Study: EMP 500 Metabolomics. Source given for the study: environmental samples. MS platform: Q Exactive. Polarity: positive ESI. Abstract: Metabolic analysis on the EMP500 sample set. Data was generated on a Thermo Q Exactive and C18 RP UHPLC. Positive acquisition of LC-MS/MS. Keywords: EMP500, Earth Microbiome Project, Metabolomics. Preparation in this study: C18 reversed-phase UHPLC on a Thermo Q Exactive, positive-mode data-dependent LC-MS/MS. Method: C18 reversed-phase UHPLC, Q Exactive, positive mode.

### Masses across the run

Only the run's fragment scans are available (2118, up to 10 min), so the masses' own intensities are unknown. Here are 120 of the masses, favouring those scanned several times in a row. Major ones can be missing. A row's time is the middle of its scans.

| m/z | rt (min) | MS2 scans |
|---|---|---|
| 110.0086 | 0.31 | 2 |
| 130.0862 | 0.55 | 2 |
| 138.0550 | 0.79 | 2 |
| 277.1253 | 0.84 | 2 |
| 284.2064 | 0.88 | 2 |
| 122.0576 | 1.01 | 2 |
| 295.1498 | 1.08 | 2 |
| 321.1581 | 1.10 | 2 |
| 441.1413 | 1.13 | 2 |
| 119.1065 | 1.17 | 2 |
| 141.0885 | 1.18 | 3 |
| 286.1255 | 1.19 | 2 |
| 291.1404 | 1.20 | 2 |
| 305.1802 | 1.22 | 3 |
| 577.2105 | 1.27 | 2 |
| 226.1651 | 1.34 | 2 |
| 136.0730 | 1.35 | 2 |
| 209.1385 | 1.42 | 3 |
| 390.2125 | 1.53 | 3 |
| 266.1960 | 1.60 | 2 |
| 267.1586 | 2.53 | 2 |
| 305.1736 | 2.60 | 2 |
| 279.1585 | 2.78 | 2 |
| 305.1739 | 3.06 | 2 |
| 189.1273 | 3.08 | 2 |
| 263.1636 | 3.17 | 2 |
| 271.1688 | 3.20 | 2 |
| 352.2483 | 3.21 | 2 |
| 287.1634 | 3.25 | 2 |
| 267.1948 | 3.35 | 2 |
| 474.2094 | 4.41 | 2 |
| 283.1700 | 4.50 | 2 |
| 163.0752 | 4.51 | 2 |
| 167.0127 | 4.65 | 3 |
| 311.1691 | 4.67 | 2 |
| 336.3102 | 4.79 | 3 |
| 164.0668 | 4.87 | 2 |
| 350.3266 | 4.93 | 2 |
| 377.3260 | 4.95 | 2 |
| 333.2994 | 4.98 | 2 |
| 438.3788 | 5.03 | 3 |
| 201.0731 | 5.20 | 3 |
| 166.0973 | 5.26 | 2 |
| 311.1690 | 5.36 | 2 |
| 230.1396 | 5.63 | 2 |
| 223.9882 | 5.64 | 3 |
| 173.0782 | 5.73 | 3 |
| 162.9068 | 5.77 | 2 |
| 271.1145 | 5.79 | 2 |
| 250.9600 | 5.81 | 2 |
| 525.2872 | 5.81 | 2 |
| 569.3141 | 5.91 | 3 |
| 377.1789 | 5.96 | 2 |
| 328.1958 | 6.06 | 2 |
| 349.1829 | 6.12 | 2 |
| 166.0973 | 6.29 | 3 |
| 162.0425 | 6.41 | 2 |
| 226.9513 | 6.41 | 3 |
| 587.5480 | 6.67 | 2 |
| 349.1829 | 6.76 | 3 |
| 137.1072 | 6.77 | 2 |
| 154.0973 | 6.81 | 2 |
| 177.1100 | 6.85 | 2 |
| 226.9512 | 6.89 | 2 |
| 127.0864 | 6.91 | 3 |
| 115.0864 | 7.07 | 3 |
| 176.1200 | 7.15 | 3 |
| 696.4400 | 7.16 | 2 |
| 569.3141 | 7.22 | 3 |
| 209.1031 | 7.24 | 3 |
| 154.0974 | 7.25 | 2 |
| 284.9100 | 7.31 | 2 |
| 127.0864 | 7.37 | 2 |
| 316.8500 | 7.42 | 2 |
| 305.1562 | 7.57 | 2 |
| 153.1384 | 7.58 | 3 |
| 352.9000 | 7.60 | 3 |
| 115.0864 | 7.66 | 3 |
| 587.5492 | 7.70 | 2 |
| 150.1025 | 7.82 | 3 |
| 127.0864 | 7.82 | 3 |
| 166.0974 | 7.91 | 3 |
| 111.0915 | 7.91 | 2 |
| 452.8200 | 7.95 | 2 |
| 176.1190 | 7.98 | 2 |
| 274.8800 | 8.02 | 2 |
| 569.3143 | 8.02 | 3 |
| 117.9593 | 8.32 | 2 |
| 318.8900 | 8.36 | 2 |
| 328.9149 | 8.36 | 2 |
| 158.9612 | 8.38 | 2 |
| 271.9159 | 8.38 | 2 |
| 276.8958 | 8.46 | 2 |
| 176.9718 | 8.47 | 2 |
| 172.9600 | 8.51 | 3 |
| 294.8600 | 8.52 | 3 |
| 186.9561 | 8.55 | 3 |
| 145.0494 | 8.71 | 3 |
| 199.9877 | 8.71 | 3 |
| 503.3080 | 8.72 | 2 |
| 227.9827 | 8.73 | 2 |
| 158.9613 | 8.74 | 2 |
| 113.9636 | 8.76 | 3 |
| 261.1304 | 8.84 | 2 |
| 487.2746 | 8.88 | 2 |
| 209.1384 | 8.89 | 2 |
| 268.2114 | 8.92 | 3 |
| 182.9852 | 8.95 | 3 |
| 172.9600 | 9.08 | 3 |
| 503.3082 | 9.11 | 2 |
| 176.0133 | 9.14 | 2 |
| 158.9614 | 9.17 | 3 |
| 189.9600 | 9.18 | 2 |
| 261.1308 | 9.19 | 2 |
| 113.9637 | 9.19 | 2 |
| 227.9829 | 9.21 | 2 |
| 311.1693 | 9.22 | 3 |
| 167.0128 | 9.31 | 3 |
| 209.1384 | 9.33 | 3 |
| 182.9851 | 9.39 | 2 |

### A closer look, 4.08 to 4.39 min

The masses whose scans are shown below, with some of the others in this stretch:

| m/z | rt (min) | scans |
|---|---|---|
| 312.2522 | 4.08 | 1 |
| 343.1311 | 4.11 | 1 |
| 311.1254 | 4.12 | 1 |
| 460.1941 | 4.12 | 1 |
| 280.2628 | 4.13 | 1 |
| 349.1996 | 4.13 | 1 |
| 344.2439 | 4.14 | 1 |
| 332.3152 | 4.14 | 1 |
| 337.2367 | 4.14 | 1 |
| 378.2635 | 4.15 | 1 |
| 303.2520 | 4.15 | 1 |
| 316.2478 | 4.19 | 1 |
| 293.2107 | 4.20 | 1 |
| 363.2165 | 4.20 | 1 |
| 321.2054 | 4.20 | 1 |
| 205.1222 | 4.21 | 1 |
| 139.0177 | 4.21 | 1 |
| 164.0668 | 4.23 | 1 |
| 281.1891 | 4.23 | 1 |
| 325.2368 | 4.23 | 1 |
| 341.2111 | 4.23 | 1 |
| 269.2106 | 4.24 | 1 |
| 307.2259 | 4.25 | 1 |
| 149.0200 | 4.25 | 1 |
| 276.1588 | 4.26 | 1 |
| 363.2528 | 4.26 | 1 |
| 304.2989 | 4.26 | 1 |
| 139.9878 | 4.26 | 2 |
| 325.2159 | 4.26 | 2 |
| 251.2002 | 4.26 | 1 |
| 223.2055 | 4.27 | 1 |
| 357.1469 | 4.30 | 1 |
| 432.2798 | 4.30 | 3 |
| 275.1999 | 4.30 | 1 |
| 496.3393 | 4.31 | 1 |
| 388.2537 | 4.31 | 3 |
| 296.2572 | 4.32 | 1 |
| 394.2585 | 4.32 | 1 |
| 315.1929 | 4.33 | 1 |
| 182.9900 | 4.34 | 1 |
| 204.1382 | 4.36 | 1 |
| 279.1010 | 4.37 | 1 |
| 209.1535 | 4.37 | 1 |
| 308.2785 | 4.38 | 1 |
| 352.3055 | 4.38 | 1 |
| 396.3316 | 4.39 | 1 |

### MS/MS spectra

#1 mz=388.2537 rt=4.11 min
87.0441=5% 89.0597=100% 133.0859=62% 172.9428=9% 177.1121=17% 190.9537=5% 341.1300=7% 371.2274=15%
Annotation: [M+NH4]+ of C16H34O9, probably Octaethylene glycol, OCCOCCOCCOCCOCCOCCOCCOCCO. Estimated probability 0.76. Likely class: Organooxygen compounds.
Structure candidates for C16H34O9 [M+NH4]+, most likely first:
- Octaethylene glycol, OCCOCCOCCOCCOCCOCCOCCOCCO 0.76
- something else 0.24
Fragment ions:
- 87.0441: C4H7O2+
- 89.0597: C4H9O2+ (*CCOCCO)
- 133.0859: C6H13O3+ (*CCOCCOCCO)
- 177.1121: C8H17O4+ (*CCOCCOCCOCCO)
- 371.2274: C16H35O9+ (loss of NH3)

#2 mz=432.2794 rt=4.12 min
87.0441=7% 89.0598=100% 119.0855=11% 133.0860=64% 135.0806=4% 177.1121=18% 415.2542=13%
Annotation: [M+NH4]+ of C18H38O10, probably Nonaethylene glycol, OCCOCCOCCOCCOCCOCCOCCOCCOCCO. Estimated probability 0.87.
Structure candidates for C18H38O10 [M+NH4]+, most likely first:
- Nonaethylene glycol, OCCOCCOCCOCCOCCOCCOCCOCCOCCO 0.87
- something else 0.13
Fragment ions:
- 87.0441: C4H7O2+
- 89.0598: C4H9O2+ (*CCOCCO)
- 119.0855: C9H11+
- 133.0860: C6H13O3+ (*CCOCCOCCO)
- 135.0806: C9H11O+
- 177.1121: C8H17O4+ (*CCOCCOCCOCCO)
- 415.2542: C18H39O10+ (loss of NH3)

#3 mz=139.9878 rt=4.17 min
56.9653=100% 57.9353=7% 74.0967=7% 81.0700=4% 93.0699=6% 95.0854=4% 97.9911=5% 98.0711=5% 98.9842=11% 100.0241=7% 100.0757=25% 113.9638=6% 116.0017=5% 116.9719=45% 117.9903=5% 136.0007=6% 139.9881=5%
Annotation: Reads as inorganic or metal-containing ion. Estimated probability 0.80.

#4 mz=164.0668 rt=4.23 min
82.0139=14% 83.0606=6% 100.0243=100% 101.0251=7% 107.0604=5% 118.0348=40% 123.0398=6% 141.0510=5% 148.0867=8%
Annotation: Unknown.

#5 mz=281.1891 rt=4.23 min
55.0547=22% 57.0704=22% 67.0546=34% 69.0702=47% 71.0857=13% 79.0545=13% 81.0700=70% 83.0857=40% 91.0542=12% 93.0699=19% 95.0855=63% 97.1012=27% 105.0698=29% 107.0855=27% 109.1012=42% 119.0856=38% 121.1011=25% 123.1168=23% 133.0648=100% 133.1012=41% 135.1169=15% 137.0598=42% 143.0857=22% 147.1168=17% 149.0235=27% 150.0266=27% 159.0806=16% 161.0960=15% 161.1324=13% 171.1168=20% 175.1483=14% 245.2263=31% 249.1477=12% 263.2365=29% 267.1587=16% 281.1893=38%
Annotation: Tentative composition C20H25O+. Estimated probability 0.78.
Fragment ions:
- 55.0547: C4H7+
- 57.0704: C4H9+
- 67.0546: C5H7+
- 69.0702: C5H9+
- 71.0857: C5H11+
- 79.0545: C6H7+
- 81.0700: C6H9+
- 83.0857: C6H11+
- 91.0542: C7H7+
- 93.0699: C7H9+
- 95.0855: C7H11+
- 97.1012: C7H13+
- 105.0698: C8H9+
- 107.0855: C8H11+
- 109.1012: C8H13+
- 119.0856: C9H11+
- 121.1011: C9H13+
- 123.1168: C9H15+
- 133.0648: C9H9O+
- 133.1012: C10H13+
- 135.1169: C10H15+
- 143.0857: C11H11+
- 147.1168: C11H15+
- 159.0806: C11H11O+
- 161.0960: C11H13O+
- 161.1324: C12H17+
- 171.1168: C13H15+
- 175.1483: C13H19+
- 281.1893: C20H25O+ precursor

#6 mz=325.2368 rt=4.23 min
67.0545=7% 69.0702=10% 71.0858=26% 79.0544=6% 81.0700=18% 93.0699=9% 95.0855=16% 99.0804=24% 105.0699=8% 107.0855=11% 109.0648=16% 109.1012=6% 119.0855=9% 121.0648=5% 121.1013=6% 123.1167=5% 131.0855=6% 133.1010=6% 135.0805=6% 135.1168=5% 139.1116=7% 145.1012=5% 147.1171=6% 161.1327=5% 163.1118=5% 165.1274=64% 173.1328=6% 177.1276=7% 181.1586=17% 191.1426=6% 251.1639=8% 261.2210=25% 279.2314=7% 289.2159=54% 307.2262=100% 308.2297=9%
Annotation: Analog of FA 18:2;O; mass difference +27.9949, +CO. That gives C19H32O4 ([M+H]+). The link is tentative.
Fragment ions:
- 67.0545: C5H7+
- 69.0702: C5H9+
- 71.0858: C5H11+
- 79.0544: C6H7+
- 81.0700: C6H9+
- 93.0699: C7H9+
- 95.0855: C7H11+
- 99.0804: C6H11O+
- 105.0699: C8H9+
- 107.0855: C8H11+
- 109.0648: C7H9O+
- 109.1012: C8H13+
- 119.0855: C9H11+
- 121.0648: C8H9O+
- 121.1013: C9H13+
- 123.1167: C9H15+
- 131.0855: C10H11+
- 133.1010: C10H13+
- 135.0805: C9H11O+
- 135.1168: C10H15+
- 145.1012: C11H13+
- 147.1171: C11H15+
- 161.1327: C12H17+
- 163.1118: C11H15O+
- 165.1274: C11H17O+
- 173.1328: C13H17+
- 177.1276: C12H17O+
- 181.1586: C12H21O+
- 191.1426: C13H19O+
- 261.2210: C18H29O+ (loss of CH2O2 + H2O)
- 279.2314: C18H31O2+ (loss of CH2O2)
- 289.2159: C19H29O2+ (loss of 2 H2O)
- 307.2262: C19H31O3+ (loss of H2O)

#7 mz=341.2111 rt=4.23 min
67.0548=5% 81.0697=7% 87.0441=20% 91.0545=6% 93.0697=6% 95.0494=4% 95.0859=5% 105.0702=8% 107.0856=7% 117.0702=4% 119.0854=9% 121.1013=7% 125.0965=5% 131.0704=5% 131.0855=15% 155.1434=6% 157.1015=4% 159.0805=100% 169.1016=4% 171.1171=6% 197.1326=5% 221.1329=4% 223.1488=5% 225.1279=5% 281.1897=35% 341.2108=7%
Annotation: The ion is C22H29O3+. Estimated probability 1.00.
Fragment ions:
- 67.0548: C5H7+
- 81.0697: C6H9+
- 87.0441: C4H7O2+
- 91.0545: C7H7+
- 93.0697: C7H9+
- 95.0494: C6H7O+
- 95.0859: C7H11+
- 105.0702: C8H9+
- 107.0856: C8H11+
- 117.0702: C9H9+
- 119.0854: C9H11+
- 121.1013: C9H13+
- 125.0965: C8H13O+
- 131.0704: C6H11O3+
- 131.0855: C10H11+
- 155.1434: C10H19O+
- 157.1015: C12H13+
- 159.0805: C11H11O+
- 169.1016: C13H13+
- 171.1171: C13H15+
- 197.1326: C15H17+
- 221.1329: C17H17+
- 223.1488: C17H19+
- 225.1279: C16H17O+
- 281.1897: C20H25O+ (loss of C2H4O2)
- 341.2108: C22H29O3+ precursor

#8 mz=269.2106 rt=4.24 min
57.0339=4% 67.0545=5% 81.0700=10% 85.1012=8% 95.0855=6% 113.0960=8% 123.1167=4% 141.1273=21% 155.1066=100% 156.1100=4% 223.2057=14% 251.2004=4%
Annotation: The ion is C16H29O3+. Estimated probability 0.99.
Fragment ions:
- 57.0339: C3H5O+
- 67.0545: C5H7+
- 81.0700: C6H9+
- 85.1012: C6H13+
- 95.0855: C7H11+
- 113.0960: C7H13O+
- 123.1167: C9H15+
- 141.1273: C9H17O+
- 155.1066: C9H15O2+
- 223.2057: C15H27O+ (loss of CH2O2)
- 251.2004: C16H27O2+ (loss of H2O)

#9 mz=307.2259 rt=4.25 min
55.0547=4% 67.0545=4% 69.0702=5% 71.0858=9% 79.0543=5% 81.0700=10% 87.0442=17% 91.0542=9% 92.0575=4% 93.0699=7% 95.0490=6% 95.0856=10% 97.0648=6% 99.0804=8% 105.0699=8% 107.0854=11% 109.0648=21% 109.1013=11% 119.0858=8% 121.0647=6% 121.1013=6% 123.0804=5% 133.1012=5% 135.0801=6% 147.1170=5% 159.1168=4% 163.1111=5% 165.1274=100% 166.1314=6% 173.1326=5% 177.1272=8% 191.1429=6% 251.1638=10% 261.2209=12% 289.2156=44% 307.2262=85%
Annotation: Appears at about the same time as scan 6, and the two masses fit one molecule, C19H32O4, as [M+H]+ there and [M+H-H2O]+ here. That would make the ion C19H31O3+.
Fragment ions:
- 55.0547: C4H7+
- 67.0545: C5H7+
- 69.0702: C5H9+
- 71.0858: C5H11+
- 79.0543: C6H7+
- 81.0700: C6H9+
- 87.0442: C4H7O2+
- 91.0542: C7H7+
- 93.0699: C7H9+
- 95.0490: C6H7O+
- 95.0856: C7H11+
- 97.0648: C6H9O+
- 99.0804: C6H11O+
- 105.0699: C8H9+
- 107.0854: C8H11+
- 109.0648: C7H9O+
- 109.1013: C8H13+
- 119.0858: C9H11+
- 121.0647: C8H9O+
- 121.1013: C9H13+
- 123.0804: C8H11O+
- 133.1012: C10H13+
- 135.0801: C9H11O+
- 147.1170: C11H15+
- 159.1168: C12H15+
- 163.1111: C11H15O+
- 165.1274: C11H17O+
- 173.1326: C13H17+
- 177.1272: C12H17O+
- 191.1429: C13H19O+
- 251.1638: C15H23O3+ (loss of C4H8)
- 261.2209: C18H29O+ (loss of CH2O2)
- 289.2156: C19H29O2+ (loss of H2O)
- 307.2262: C19H31O3+ precursor

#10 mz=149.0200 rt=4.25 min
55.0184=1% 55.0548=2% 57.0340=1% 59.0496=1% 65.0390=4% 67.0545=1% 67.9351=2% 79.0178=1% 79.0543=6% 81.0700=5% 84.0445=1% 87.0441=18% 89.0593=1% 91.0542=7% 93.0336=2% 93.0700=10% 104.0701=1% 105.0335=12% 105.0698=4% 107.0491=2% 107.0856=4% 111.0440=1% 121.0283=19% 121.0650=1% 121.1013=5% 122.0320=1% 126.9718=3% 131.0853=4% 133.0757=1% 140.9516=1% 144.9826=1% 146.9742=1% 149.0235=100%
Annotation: By mass alone: 93.0336 C6H5O+, 79.0178 C5H3O+, 65.0390 C5H5+, 57.0340 C3H5O+, 55.0184 C3H3O+.

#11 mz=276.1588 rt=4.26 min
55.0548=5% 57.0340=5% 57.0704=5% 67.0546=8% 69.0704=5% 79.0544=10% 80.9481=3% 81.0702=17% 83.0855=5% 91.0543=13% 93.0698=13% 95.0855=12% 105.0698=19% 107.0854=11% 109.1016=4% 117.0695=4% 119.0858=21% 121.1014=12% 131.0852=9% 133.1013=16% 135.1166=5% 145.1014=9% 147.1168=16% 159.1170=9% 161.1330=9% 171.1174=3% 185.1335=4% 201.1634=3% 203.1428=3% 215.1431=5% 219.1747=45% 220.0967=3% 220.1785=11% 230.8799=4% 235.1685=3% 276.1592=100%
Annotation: Tentative composition C16H22NO3+. Estimated probability 0.63.
Fragment ions:
- 55.0548: C4H7+
- 57.0340: C3H5O+
- 57.0704: C4H9+
- 67.0546: C5H7+
- 69.0704: C5H9+
- 79.0544: C6H7+
- 81.0702: C6H9+
- 83.0855: C6H11+
- 91.0543: C7H7+
- 93.0698: C7H9+
- 95.0855: C7H11+
- 105.0698: C8H9+
- 107.0854: C8H11+
- 109.1016: C8H13+
- 117.0695: C9H9+
- 119.0858: C9H11+
- 121.1014: C9H13+
- 131.0852: C10H11+
- 133.1013: C10H13+
- 135.1166: C10H15+
- 145.1014: C11H13+
- 147.1168: C11H15+
- 159.1170: C12H15+
- 161.1330: C12H17+
- 171.1174: C13H15+
- 185.1335: C14H17+ (loss of C2H5NO3)
- 201.1634: C15H21+ (loss of CHNO3)
- 203.1428: C14H19O+ (loss of C2H3NO2)
- 215.1431: C15H19O+ (loss of CH3NO2)
- 220.0967: C12H14NO3+ (loss of C4H8)
- 276.1592: C16H22NO3+ precursor

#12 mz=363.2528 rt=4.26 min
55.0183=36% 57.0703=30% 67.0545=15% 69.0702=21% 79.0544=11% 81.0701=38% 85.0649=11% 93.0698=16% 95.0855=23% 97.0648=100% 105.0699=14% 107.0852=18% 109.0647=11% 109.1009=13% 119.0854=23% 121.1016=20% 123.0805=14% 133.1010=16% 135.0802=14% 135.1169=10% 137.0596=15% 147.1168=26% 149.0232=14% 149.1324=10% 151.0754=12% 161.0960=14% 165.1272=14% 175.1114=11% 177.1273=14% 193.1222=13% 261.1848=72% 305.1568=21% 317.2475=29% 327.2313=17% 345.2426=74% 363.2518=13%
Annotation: The ion is C22H35O4+. Estimated probability 0.99.
Fragment ions:
- 55.0183: C3H3O+
- 57.0703: C4H9+
- 67.0545: C5H7+
- 69.0702: C5H9+
- 79.0544: C6H7+
- 81.0701: C6H9+
- 85.0649: C5H9O+
- 93.0698: C7H9+
- 95.0855: C7H11+
- 97.0648: C6H9O+
- 105.0699: C8H9+
- 107.0852: C8H11+
- 109.0647: C7H9O+
- 109.1009: C8H13+
- 119.0854: C9H11+
- 121.1016: C9H13+
- 123.0805: C8H11O+
- 133.1010: C10H13+
- 135.0802: C9H11O+
- 135.1169: C10H15+
- 137.0596: C8H9O2+
- 147.1168: C11H15+
- 149.0232: C8H5O3+
- 149.1324: C11H17+
- 151.0754: C9H11O2+
- 161.0960: C11H13O+
- 165.1272: C11H17O+
- 175.1114: C12H15O+
- 177.1273: C12H17O+
- 193.1222: C12H17O2+
- 261.1848: C17H25O2+
- 317.2475: C21H33O2+ (loss of CH2O2)
- 327.2313: C22H31O2+ (loss of 2 H2O)
- 345.2426: C22H33O3+ (loss of H2O)
- 363.2518: C22H35O4+ precursor

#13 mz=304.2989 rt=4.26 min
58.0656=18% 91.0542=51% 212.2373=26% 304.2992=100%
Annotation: [M]+ of C21H38N; probably Benzododecinium, CCCCCCCCCCCC[N+](C)(C)Cc1ccccc1 or a near isomer. Estimated probability 0.70. Likely class: Benzene and substituted derivatives.
Fragment ions:
- 58.0656: C3H8N+
- 91.0542: C7H7+
- 212.2373: C14H30N+ (loss of C7H8)
- 304.2992: C21H38N+ precursor

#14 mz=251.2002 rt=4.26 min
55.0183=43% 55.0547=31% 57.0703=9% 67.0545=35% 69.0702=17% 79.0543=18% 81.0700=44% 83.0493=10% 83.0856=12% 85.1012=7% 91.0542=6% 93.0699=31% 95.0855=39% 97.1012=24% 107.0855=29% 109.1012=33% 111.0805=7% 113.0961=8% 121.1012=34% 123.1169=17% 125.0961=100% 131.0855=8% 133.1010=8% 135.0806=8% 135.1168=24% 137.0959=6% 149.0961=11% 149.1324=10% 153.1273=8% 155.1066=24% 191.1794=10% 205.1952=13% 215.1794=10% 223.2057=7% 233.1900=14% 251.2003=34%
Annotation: The ion is C16H27O2+. Estimated probability 1.00.
Fragment ions:
- 55.0183: C3H3O+
- 55.0547: C4H7+
- 57.0703: C4H9+
- 67.0545: C5H7+
- 69.0702: C5H9+
- 79.0543: C6H7+
- 81.0700: C6H9+
- 83.0493: C5H7O+
- 83.0856: C6H11+
- 85.1012: C6H13+
- 91.0542: C7H7+
- 93.0699: C7H9+
- 95.0855: C7H11+
- 97.1012: C7H13+
- 107.0855: C8H11+
- 109.1012: C8H13+
- 111.0805: C7H11O+
- 113.0961: C7H13O+
- 121.1012: C9H13+
- 123.1169: C9H15+
- 125.0961: C8H13O+
- 131.0855: C10H11+
- 133.1010: C10H13+
- 135.0806: C9H11O+
- 135.1168: C10H15+
- 137.0959: C9H13O+
- 149.0961: C10H13O+
- 149.1324: C11H17+
- 153.1273: C10H17O+ (loss of C6H10O)
- 155.1066: C9H15O2+ (loss of C7H12)
- 191.1794: C14H23+ (loss of C2H4O2)
- 205.1952: C15H25+ (loss of CH2O2)
- 215.1794: C16H23+ (loss of 2 H2O)
- 223.2057: C15H27O+ (loss of CO)
- 233.1900: C16H25O+ (loss of H2O)
- 251.2003: C16H27O2+ precursor

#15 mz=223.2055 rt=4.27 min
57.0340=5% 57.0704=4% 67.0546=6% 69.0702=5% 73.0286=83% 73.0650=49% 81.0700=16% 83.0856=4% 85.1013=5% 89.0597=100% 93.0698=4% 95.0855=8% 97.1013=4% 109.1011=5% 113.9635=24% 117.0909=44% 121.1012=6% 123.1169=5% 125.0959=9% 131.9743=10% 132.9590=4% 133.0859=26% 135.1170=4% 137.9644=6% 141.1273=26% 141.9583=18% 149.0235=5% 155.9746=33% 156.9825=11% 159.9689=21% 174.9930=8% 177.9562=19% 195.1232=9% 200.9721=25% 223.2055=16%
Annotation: The ion is C15H27O+. This scan alone may not settle the call. Some main peaks are unassigned, so the spectrum may be mixed.

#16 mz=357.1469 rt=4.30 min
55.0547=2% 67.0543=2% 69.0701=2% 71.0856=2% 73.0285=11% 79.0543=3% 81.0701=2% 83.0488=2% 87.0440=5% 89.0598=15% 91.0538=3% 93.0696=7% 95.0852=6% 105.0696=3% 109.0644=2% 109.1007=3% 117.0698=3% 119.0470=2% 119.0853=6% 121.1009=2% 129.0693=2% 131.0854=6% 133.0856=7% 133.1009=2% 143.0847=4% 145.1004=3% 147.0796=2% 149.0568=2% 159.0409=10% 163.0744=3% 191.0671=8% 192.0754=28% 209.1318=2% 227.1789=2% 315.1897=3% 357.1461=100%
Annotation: By mass alone: 145.1004 C11H13+, 143.0847 C11H11+, 133.1009 C10H13+, 131.0854 C10H11+, 129.0693 C10H9+, 121.1009 C9H13+, 119.0853 C9H11+, 117.0698 C9H9+, 109.1007 C8H13+, 105.0696 C8H9+, 95.0852 C7H11+, 93.0696 C7H9+, 91.0538 C7H7+, 89.0598 C4H9O2+, 87.0440 C4H7O2+, 81.0701 C6H9+, 79.0543 C6H7+, 73.0285 C3H5O2+, 71.0856 C5H11+, 69.0701 C5H9+, 67.0543 C5H7+, 55.0547 C4H7+.

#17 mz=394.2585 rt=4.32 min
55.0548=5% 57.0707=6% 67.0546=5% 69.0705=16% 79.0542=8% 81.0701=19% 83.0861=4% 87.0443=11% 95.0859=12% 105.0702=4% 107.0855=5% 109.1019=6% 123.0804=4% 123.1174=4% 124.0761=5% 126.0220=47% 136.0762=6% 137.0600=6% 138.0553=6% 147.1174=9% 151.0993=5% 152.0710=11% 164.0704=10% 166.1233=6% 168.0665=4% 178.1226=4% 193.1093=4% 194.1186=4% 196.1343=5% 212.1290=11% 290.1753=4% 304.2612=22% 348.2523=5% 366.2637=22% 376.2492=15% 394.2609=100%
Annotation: Tentative composition C22H36NO5+. This scan alone may not settle the call. Estimated probability 0.88.
Fragment ions:
- 55.0548: C4H7+
- 57.0707: C4H9+
- 67.0546: C5H7+
- 69.0705: C5H9+
- 79.0542: C6H7+
- 81.0701: C6H9+
- 83.0861: C6H11+
- 87.0443: C4H7O2+
- 95.0859: C7H11+
- 105.0702: C8H9+
- 107.0855: C8H11+
- 109.1019: C8H13+
- 123.0804: C8H11O+
- 123.1174: C9H15+
- 137.0600: C8H9O2+
- 147.1174: C11H15+
- 151.0993: C9H13NO+•
- 152.0710: C8H10NO2+
- 164.0704: C9H10NO2+
- 166.1233: C10H16NO+
- 168.0665: C8H10NO3+
- 178.1226: C11H16NO+
- 194.1186: C11H16NO2+
- 212.1290: C11H18NO3+
- 290.1753: C17H24NO3+
- 348.2523: C21H34NO3+ (loss of CH2O2)
- 366.2637: C21H36NO4+ (loss of CO)
- 376.2492: C22H34NO4+ (loss of H2O)
- 394.2609: C22H36NO5+ precursor

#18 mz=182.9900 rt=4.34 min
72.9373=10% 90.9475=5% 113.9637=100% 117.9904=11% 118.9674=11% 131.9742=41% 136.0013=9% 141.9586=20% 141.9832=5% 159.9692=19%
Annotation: Reads as inorganic or metal-containing ion. Estimated probability 0.80.

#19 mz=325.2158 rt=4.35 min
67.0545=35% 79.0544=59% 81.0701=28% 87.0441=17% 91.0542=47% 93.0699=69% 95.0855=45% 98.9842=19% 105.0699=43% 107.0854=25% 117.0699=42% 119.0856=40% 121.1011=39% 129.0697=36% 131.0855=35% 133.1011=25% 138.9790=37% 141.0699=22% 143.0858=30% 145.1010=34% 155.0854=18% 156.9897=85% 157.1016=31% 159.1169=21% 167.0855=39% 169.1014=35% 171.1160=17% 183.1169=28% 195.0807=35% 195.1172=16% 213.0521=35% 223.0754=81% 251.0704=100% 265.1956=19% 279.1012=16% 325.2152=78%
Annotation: The ion is C22H29O2+. Estimated probability 0.99.
Fragment ions:
- 67.0545: C5H7+
- 79.0544: C6H7+
- 81.0701: C6H9+
- 87.0441: C4H7O2+
- 91.0542: C7H7+
- 93.0699: C7H9+
- 95.0855: C7H11+
- 105.0699: C8H9+
- 107.0854: C8H11+
- 117.0699: C9H9+
- 119.0856: C9H11+
- 121.1011: C9H13+
- 129.0697: C10H9+
- 131.0855: C10H11+
- 133.1011: C10H13+
- 141.0699: C11H9+
- 143.0858: C11H11+
- 145.1010: C11H13+
- 155.0854: C12H11+
- 157.1016: C12H13+
- 159.1169: C12H15+
- 167.0855: C13H11+
- 169.1014: C13H13+
- 171.1160: C13H15+
- 183.1169: C14H15+
- 195.0807: C14H11O+
- 195.1172: C15H15+
- 265.1956: C20H25+ (loss of C2H4O2)
- 325.2152: C22H29O2+ precursor

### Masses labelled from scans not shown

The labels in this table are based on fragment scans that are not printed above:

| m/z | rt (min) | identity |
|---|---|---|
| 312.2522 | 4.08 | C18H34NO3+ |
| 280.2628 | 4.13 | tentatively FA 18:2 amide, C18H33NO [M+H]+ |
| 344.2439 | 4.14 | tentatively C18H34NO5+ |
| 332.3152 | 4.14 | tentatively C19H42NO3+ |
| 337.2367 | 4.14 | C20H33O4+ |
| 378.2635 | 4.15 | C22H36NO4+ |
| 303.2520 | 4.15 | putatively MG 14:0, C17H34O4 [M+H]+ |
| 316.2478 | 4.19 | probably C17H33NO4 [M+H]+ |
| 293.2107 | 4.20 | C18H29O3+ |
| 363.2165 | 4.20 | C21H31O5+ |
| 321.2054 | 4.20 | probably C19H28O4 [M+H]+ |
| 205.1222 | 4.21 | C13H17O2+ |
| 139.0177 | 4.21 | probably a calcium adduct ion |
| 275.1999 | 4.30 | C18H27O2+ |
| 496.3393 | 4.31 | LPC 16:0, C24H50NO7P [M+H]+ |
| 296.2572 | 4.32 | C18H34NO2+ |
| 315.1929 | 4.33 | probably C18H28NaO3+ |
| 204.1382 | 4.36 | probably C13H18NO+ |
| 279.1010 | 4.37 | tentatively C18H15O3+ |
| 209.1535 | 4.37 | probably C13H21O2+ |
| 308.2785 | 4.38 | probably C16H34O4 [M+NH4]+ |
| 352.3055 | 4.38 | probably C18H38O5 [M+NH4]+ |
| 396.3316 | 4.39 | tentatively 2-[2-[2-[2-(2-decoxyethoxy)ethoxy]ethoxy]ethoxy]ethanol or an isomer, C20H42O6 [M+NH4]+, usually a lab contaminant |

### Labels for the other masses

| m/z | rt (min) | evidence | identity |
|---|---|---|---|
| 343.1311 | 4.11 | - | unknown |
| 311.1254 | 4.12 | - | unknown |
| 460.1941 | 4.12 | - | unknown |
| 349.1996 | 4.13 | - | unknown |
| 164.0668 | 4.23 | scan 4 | unknown |
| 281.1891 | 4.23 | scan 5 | tentatively C20H25O+ |
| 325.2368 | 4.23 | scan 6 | probably C19H32O4 [M+H]+ |
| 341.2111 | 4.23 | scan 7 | C22H29O3+ |
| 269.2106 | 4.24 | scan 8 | C16H29O3+ |
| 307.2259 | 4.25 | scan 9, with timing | probably [M+H-H2O]+ of the molecule that gives 325.2368 (C19H32O4) |
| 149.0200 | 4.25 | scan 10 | unknown |
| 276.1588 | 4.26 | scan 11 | tentatively C16H22NO3+ |
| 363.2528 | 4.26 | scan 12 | C22H35O4+ |
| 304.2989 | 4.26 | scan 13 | likely Benzododecinium or an isomer, C21H38N [M]+, usually a lab contaminant |
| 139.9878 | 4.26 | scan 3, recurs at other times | probably an inorganic or metal-containing ion (perhaps background, or a peak's tail) |
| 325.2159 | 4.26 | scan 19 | C22H29O2+ |
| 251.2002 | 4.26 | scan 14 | C16H27O2+ |
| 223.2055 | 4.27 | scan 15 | probably C15H27O+ (the spectrum may be mixed) |
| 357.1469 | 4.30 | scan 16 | unknown |
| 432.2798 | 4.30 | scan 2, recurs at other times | likely Nonaethylene glycol, C18H38O10 [M+NH4]+, usually a lab contaminant (perhaps background, or a peak's tail) |
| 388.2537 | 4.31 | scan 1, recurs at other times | likely Octaethylene glycol, C16H34O9 [M+NH4]+, usually a lab contaminant (perhaps background, or a peak's tail) |
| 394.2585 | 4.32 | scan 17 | tentatively C22H36NO5+ |
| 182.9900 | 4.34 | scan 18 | probably an inorganic or metal-containing ion |

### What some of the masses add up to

- At 4.23 min, 2 masses probably come from one molecule, C19H32O4: 325.2368 [M+H]+ and 307.2259 [M+H-H2O]+.